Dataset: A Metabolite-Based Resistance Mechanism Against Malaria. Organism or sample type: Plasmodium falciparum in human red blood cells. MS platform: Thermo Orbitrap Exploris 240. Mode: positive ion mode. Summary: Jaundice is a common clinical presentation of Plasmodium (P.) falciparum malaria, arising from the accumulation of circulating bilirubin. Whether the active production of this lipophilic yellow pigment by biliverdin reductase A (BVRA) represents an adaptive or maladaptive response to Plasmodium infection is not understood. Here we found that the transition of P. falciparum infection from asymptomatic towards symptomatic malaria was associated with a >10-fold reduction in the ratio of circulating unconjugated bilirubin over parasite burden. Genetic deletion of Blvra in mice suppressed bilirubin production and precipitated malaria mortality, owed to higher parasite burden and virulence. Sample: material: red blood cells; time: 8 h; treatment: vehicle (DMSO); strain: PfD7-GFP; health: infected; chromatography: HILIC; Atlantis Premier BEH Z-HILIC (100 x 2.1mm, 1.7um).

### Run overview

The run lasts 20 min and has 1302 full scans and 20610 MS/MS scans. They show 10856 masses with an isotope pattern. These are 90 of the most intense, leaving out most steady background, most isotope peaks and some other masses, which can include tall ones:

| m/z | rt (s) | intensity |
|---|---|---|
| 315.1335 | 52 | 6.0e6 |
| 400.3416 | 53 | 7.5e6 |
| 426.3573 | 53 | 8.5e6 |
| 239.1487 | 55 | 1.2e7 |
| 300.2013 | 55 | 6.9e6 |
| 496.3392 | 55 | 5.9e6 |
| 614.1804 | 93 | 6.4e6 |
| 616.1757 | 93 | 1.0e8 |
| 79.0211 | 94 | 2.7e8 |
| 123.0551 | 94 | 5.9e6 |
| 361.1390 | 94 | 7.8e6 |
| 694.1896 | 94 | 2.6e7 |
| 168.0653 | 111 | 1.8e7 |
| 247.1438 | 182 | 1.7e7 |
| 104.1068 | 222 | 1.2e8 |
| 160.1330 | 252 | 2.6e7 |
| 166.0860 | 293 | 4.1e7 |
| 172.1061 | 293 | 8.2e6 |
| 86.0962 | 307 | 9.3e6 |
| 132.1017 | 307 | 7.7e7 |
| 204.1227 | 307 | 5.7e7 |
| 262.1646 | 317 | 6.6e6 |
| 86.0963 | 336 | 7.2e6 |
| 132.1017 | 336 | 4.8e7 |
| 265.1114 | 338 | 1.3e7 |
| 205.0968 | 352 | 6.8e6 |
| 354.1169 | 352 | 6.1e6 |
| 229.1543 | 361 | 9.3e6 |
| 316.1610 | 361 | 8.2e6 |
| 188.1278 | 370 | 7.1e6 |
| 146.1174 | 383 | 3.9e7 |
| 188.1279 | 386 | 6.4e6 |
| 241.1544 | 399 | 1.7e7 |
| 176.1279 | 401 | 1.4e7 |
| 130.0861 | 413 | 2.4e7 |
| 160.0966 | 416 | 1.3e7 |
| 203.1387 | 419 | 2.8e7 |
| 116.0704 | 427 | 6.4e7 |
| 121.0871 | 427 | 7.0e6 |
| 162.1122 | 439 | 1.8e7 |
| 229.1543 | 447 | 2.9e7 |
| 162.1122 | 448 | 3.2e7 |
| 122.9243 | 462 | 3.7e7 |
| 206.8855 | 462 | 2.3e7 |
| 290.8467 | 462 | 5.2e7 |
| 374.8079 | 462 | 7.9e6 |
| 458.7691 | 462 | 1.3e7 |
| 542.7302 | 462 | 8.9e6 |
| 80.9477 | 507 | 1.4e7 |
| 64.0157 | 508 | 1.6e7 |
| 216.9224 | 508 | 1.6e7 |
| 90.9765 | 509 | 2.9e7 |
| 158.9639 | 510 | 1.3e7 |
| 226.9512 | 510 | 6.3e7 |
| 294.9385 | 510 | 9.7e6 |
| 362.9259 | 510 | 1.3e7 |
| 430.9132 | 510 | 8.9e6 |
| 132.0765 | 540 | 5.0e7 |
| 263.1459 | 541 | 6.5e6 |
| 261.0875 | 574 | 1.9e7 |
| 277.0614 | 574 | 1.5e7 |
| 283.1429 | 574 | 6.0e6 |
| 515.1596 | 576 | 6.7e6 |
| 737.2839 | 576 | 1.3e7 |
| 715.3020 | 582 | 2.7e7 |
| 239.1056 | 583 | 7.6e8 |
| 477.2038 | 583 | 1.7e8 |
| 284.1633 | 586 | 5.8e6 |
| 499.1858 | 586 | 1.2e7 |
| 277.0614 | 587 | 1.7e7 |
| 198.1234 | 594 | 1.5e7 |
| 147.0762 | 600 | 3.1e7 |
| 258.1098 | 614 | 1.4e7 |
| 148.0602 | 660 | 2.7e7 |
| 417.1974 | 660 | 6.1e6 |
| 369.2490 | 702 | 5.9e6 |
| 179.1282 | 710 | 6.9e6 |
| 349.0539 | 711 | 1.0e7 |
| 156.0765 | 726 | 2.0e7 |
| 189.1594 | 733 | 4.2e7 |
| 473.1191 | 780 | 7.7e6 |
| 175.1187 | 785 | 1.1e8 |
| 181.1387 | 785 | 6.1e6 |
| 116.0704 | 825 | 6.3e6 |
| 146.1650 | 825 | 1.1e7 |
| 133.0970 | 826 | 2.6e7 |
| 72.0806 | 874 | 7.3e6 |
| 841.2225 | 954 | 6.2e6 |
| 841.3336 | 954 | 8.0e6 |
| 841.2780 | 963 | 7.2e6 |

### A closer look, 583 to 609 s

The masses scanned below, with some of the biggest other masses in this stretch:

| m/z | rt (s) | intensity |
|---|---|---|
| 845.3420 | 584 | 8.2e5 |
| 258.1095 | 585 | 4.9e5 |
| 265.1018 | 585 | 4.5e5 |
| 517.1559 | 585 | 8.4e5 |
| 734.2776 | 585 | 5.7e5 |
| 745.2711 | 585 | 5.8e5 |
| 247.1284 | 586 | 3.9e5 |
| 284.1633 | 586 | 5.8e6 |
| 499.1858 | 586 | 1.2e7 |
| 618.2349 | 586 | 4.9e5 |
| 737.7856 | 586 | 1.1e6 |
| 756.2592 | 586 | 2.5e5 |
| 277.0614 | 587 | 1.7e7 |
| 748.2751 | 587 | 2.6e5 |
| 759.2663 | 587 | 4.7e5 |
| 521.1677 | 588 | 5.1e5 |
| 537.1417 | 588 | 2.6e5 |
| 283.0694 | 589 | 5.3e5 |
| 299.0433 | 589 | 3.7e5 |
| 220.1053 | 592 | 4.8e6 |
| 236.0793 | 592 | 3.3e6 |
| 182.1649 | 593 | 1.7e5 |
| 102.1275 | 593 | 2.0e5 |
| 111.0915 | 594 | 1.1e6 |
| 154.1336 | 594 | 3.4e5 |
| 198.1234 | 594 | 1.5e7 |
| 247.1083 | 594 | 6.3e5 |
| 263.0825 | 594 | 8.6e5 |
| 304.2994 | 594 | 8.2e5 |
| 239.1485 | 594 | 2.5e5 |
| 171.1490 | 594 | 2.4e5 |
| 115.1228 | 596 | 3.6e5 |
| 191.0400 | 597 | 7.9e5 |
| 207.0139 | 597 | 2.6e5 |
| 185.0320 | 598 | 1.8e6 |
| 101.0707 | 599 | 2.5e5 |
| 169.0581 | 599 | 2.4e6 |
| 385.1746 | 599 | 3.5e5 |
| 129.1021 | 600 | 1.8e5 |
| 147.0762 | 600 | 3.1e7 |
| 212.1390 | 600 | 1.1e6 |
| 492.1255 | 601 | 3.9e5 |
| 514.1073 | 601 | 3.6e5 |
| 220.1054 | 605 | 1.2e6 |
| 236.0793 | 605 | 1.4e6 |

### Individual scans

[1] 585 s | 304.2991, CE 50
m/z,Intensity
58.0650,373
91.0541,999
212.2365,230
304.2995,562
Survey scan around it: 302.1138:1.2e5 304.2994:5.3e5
[M]+ of C21H38N: Benzododecinium, CCCCCCCCCCCC[N+](C)(C)Cc1ccccc1, or an isomer much like it. Confidence 0.97. Likely class: Benzene and substituted derivatives.
Peaks:
  m/z 58.0650 C3H8N+
  m/z 91.0541 C7H7+
  m/z 212.2365 C14H30N+ (C7H8 lost)
  m/z 304.2995 precursor

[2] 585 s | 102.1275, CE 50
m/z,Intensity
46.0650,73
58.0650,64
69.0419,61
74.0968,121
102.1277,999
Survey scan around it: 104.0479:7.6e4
Likely formula C6H15N ([M+H]+, ion C6H16N+). Confidence 0.95. Likely class: Organonitrogen compounds.
Peaks:
  m/z 46.0650 C2H8N+ (C4H8 lost)
  m/z 58.0650 C3H8N+ (C3H8 lost)
  m/z 74.0968 C4H12N+ (C2H4 lost)
  m/z 102.1277 precursor
Ranked candidates for C6H15N [M+H]+:
  Triethylamine, CCN(CC)CC (0.41)
  hexylamine, CCCCCCN (0.22)
  1,3-Dimethylbutylamine, CC(C)CC(C)N (0.04)
  other (0.33)

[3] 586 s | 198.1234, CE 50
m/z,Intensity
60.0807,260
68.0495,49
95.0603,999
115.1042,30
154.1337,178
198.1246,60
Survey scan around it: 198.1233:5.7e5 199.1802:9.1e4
Likely Hercynine, C[N+](C)(C)C(Cc1cnc[nH]1)C(=O)[O-] (C9H15N3O2, [M+H]+). Confidence 0.71. Likely class: Carboxylic acids and derivatives.
Peaks:
  m/z 60.0807 C3H10N+ protonated trimethylamine
  m/z 68.0495 C4H6N+ (C5H10N2O2 lost)
  m/z 95.0603 C5H7N2+ (C4H9NO2 lost)
  m/z 154.1337 C8H16N3+ (CO2 lost)
  m/z 198.1246 precursor
Ranked candidates for C9H15N3O2 [M+H]+:
  Hercynine, C[N+](C)(C)C(Cc1cnc[nH]1)C(=O)[O-] (0.71)
  other (0.29)

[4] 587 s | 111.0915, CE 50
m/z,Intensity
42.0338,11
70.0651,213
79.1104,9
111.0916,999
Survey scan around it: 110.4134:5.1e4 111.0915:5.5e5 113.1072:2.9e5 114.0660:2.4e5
Composition C6H11N2+; not identified further. Confidence 0.99.
Peaks:
  m/z 42.0338 C2H4N+ (C4H7N lost)
  m/z 70.0651 C4H8N+ (C2H3N lost)
  m/z 111.0916 precursor

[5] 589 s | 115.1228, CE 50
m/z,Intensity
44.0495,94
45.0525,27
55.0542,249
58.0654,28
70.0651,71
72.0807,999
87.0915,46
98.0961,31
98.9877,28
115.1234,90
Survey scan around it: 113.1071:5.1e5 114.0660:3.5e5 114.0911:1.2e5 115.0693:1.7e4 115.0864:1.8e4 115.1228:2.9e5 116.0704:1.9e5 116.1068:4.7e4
Likely formula C6H14N2 ([M+H]+, ion C6H15N2+). Confidence 0.74.
Peaks:
  m/z 44.0495 C2H6N+ (C4H9N lost)
  m/z 55.0542 C4H7+ (C2H8N2 lost)
  m/z 70.0651 C4H8N+ (C2H7N lost)
  m/z 72.0807 C4H10N+ (C2H5N lost)
  m/z 87.0915 C4H11N2+ (C2H4 lost)
  m/z 115.1234 precursor
Ranked candidates for C6H14N2 [M+H]+:
  2,4,5-trimethylimidazolidine, CC1NC(C)C(C)N1 (0.05)
  2-methyl-1,3-diazepane, CC1NCCCCN1 (0.04)
  N'-ethenylbutane-1,4-diamine, C=CNCCCCN (0.04)
  2-(aziridin-1-yl)-2-methylpropan-1-amine, CC(C)(CN)N1CC1 (0.03)
  other (0.84)

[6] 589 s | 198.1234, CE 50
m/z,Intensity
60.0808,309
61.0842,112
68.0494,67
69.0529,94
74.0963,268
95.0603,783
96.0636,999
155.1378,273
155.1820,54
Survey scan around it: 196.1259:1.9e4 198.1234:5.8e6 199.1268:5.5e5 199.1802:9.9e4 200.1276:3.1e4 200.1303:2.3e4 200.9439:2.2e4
Best ion formula, uncertain: C9H16N3O2+. Some main peaks are unassigned, so the spectrum may be mixed.

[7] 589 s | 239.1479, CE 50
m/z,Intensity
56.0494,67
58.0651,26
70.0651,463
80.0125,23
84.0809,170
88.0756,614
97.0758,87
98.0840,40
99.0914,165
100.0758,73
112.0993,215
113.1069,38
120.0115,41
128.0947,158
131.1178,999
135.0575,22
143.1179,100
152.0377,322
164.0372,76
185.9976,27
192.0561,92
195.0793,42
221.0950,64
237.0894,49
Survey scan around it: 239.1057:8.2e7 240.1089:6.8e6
Small ions: 143.1179 C7H15N2O+, 131.1178 C6H15N2O+, 100.0758 C5H10NO+, 99.0914 C5H11N2+, 97.0758 C5H9N2+, 88.0756 C4H10NO+, 84.0809 C5H10N+, 70.0651 C4H8N+, 56.0494 C3H6N+. The spectrum may be mixed.

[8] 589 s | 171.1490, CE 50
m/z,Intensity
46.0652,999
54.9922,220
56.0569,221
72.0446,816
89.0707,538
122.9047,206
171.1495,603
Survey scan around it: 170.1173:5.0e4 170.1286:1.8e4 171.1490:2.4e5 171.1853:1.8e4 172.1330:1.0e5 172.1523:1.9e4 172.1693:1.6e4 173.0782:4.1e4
Likely 3-Cyclohexyl-1,1-dimethylurea, CN(C)C(=O)NC1CCCCC1 (C9H18N2O, [M+H]+). Confidence 0.88. Likely class: Organic carbonic acids and derivatives.
Peaks:
  m/z 46.0652 C2H8N+ (C7H11NO lost)
  m/z 72.0446 C3H6NO+ (C6H13N lost)
  m/z 89.0707 C3H9N2O+ (C6H10 lost)
  m/z 171.1495 precursor
Ranked candidates for C9H18N2O [M+H]+:
  3-Cyclohexyl-1,1-dimethylurea, CN(C)C(=O)NC1CCCCC1 (0.88)
  other (0.12)

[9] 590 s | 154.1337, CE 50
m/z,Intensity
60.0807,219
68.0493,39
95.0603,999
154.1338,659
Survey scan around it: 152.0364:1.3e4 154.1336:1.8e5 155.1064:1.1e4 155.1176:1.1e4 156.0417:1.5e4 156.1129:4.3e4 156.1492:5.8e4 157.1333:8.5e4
Elutes with scan 3, which has this ion among its fragments, so it may be a piece formed before the scan. Without that clue: Composition C8H16N3+; not identified further. May be an in-source fragment. Confidence 1.00.
Peaks:
  m/z 60.0807 C3H10N+ (C5H6N2 lost)
  m/z 95.0603 C5H7N2+ (C3H9N lost)
  m/z 154.1338 precursor

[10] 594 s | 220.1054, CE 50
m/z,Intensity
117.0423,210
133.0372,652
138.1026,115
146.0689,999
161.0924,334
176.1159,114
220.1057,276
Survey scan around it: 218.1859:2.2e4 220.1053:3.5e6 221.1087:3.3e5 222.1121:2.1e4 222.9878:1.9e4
Comes out with scan 3, and together they fit one molecule, C9H15N3O2, as [M+H]+ there and [M+Na]+ here. [M+Na]+ of C9H15N3O2; best candidate, uncertain: Hercynine, C[N+](C)(C)C(Cc1cnc[nH]1)C(=O)[O-]. Confidence 0.58. Likely class: Carboxylic acids and derivatives.
Peaks:
  m/z 117.0423 C5H6N2Na+ (C4H9NO2 lost)
  m/z 133.0372 C5H6N2NaO+ (C4H9NO lost)
  m/z 138.1026 C7H12N3+ (C2H3NaO2 lost)
  m/z 146.0689 C6H9N3Na+ (C3H6O2 lost)
  m/z 176.1159 C8H15N3Na+ (CO2 lost)
  m/z 220.1057 precursor
Ranked candidates for C9H15N3O2 [M+Na]+:
  Hercynine, C[N+](C)(C)C(Cc1cnc[nH]1)C(=O)[O-] (0.58)
  other (0.42)

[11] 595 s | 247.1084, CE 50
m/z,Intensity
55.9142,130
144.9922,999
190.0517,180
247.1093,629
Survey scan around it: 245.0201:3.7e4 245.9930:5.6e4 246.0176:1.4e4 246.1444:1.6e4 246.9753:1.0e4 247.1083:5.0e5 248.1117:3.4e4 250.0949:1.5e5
Composition C8H20N2NaO3S+; not identified further. Confidence 0.98. Likely class: Organic sulfonic acids and derivatives. This ion alone may not settle the call.
Peaks:
  m/z 144.9922 C3H6NaO3S+ (C5H14N2 lost)
  m/z 190.0517 C5H13NNaO3S+ (C3H7N lost)
  m/z 247.1093 precursor

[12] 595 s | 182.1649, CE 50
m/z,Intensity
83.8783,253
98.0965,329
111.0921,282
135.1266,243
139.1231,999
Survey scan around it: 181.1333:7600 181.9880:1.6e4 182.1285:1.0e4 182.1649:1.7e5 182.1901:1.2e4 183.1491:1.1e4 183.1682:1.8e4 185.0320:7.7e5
Composition C10H20N3+; not identified further. Confidence 0.98.
Peaks:
  m/z 98.0965 C6H12N+ (C4H8N2 lost)
  m/z 111.0921 C6H11N2+ (C4H9N lost)
  m/z 139.1231 C8H15N2+ (C2H5N lost)

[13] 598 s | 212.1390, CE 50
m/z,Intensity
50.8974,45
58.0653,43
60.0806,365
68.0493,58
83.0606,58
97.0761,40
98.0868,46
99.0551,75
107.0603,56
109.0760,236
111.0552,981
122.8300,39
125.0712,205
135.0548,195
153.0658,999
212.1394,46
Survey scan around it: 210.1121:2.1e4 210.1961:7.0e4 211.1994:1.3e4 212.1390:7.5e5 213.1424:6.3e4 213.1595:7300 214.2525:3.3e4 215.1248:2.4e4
Composition C10H18N3O2+; not identified further. Confidence 1.00.
Peaks:
  m/z 58.0653 C3H8N+ (C7H10N2O2 lost)
  m/z 60.0806 C3H10N+ (C7H8N2O2 lost)
  m/z 68.0493 C4H6N+ (C6H12N2O2 lost)
  m/z 83.0606 C4H7N2+ (C6H11NO2 lost)
  m/z 97.0761 C5H9N2+ (C5H9NO2 lost)
  m/z 99.0551 C4H7N2O+ (C6H11NO lost)
  m/z 107.0603 C6H7N2+ (C4H11NO2 lost)
  m/z 109.0760 C6H9N2+ (C4H9NO2 lost)
  m/z 111.0552 C5H7N2O+ (C5H11NO lost)
  m/z 125.0712 C6H9N2O+ (C4H9NO lost)
  m/z 135.0548 C7H7N2O+
  m/z 153.0658 C7H9N2O2+ (C3H9N lost)
  m/z 212.1394 precursor

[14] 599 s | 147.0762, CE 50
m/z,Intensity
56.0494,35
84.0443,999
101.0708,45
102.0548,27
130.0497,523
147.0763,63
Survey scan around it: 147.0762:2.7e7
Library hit: Glutamine; C5H10N2O3; [M+H]+; O=C(O)C(N)CCC(=N)O. Belongs to Organic acids and derivatives > Carboxylic acids and derivatives.
Peaks:
  m/z 56.0494 C3H6N+ (C2H5NO3 lost)
  m/z 84.0443 C4H6NO+ (CH5NO2 lost)
  m/z 101.0708 C4H9N2O+ (CH2O2 lost)
  m/z 102.0548 C4H8NO2+ (CH3NO lost)
  m/z 130.0497 C5H8NO3+ (NH3 lost)
  m/z 147.0763 precursor

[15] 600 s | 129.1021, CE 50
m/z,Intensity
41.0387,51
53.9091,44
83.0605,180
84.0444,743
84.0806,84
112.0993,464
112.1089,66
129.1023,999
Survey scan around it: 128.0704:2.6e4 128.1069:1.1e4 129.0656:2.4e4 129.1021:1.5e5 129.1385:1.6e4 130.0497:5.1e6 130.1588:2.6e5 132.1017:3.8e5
Composition C6H13N2O+; not identified further. Confidence 0.99.
Peaks:
  m/z 41.0387 C3H5+ (C3H8N2O lost)
  m/z 83.0605 C4H7N2+ (C2H6O lost)
  m/z 84.0444 C4H6NO+ (C2H7N lost)
  m/z 84.0806 C5H10N+ (CH3NO lost)
  m/z 129.1023 precursor

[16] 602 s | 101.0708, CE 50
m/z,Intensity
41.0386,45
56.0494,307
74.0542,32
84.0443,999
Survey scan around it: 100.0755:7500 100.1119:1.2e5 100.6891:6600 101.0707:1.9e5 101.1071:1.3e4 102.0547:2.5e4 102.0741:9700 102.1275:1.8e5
Composition C4H9N2O+; not identified further. Confidence 1.00.
Peaks:
  m/z 41.0386 C3H5+ (CH4N2O lost)
  m/z 56.0494 C3H6N+ (CH3NO lost)
  m/z 84.0443 C4H6NO+ (NH3 lost)

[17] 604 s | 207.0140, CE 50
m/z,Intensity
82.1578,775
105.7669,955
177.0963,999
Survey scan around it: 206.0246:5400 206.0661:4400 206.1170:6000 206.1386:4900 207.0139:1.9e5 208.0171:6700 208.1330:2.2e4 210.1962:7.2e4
Best ion formula, uncertain: C5H9KN2NaO3+. This ion alone may not settle the call. Some main peaks are unassigned, so the spectrum may be mixed.

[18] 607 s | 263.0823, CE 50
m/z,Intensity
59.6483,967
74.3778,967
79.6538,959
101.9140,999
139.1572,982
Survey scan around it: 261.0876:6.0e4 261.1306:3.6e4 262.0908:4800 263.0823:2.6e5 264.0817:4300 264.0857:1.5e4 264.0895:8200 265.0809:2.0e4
Best ion formula, uncertain: C8H20KN2O3S+. This ion alone may not settle the call. Some main peaks are unassigned, so the spectrum may be mixed.

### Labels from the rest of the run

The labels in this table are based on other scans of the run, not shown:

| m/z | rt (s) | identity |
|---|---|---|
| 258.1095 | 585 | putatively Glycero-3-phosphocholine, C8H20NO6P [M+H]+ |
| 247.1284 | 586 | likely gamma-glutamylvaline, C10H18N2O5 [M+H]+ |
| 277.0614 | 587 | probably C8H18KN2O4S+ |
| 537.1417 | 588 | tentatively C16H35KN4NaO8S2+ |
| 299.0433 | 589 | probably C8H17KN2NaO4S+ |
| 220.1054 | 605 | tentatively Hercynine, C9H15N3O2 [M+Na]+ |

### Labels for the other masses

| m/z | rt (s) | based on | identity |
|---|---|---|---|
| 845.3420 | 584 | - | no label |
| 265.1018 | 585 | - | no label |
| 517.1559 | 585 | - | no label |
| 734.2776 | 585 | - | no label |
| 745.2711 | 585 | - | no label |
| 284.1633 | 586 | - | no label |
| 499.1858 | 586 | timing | probably [2M+Na]+ of the molecule that gives 277.0614 (C8H18N2O4S) |
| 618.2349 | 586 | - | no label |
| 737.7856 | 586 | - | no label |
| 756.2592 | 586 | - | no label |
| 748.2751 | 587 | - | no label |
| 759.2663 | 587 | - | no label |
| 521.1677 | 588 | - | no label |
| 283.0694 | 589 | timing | probably [M+2Na-H]+ of the molecule that gives 277.0614 (C8H18N2O4S) |
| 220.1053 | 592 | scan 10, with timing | probably [M+Na]+ of the molecule that gives 198.1234 (likely Hercynine) |
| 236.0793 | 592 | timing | probably [M+K]+ of the molecule that gives 198.1234 (likely Hercynine) |
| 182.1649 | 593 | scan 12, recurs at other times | C10H20N3+ (perhaps background, or a peak's tail) |
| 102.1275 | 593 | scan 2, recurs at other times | probably C6H15N [M+H]+ (perhaps background, or a peak's tail) |
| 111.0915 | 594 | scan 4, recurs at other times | C6H11N2+ (perhaps background, or a peak's tail) |
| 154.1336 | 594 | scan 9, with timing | C8H16N3+, probably an in-source fragment of the molecule that gives 198.1234 (likely Hercynine) |
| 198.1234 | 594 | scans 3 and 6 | likely Hercynine, C9H15N3O2 [M+H]+ |
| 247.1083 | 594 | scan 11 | probably C8H20N2NaO3S+ |
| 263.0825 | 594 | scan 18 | tentatively C8H20KN2O3S+ (the spectrum may be mixed) |
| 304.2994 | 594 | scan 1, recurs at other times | Benzododecinium or an isomer, C21H38N [M]+, usually a lab contaminant (perhaps background, or a peak's tail) |
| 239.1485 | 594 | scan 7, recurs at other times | no label (perhaps background, or a peak's tail) |
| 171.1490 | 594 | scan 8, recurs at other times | likely 3-Cyclohexyl-1,1-dimethylurea, C9H18N2O [M+H]+ (perhaps background, or a peak's tail) |
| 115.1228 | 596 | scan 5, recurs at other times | probably C6H14N2 [M+H]+ (perhaps background, or a peak's tail) |
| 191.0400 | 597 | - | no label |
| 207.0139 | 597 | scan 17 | tentatively C5H9KN2NaO3+ (the spectrum may be mixed) |
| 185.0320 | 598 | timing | probably [M+K]+ of the molecule that gives 147.0762 (putatively Glutamine) |
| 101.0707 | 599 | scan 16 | C4H9N2O+ |
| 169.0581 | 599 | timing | probably [M+Na]+ of the molecule that gives 147.0762 (putatively Glutamine) |
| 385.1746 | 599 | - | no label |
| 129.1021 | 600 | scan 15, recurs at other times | C6H13N2O+ (perhaps background, or a peak's tail) |
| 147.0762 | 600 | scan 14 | putatively Glutamine, C5H10N2O3 [M+H]+ |
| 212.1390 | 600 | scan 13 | C10H18N3O2+ |
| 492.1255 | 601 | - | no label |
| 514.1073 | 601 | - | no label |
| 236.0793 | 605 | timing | probably [M+K]+ of the molecule that gives 220.1054 (tentatively Hercynine) |

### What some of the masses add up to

- At 587 s, 3 masses probably come from one molecule, C8H18N2O4S: 277.0614 [M+K]+, 283.0694 [M+2Na-H]+ and 499.1858 [2M+Na]+.
- At 594 s, 4 masses probably come from one molecule, likely Hercynine (C9H15N3O2): 198.1234 [M+H]+, 220.1053 [M+Na]+, 236.0793 [M+K]+ and 154.1336 fragment.
- At 600 s, 3 masses probably come from one molecule, putatively Glutamine (C5H10N2O3): 147.0762 [M+H]+, 169.0581 [M+Na]+ and 185.0320 [M+K]+.
- At 605 s, 2 masses probably come from one molecule, tentatively Hercynine (C9H15N3O2): 220.1054 [M+Na]+ and 236.0793 [M+K]+.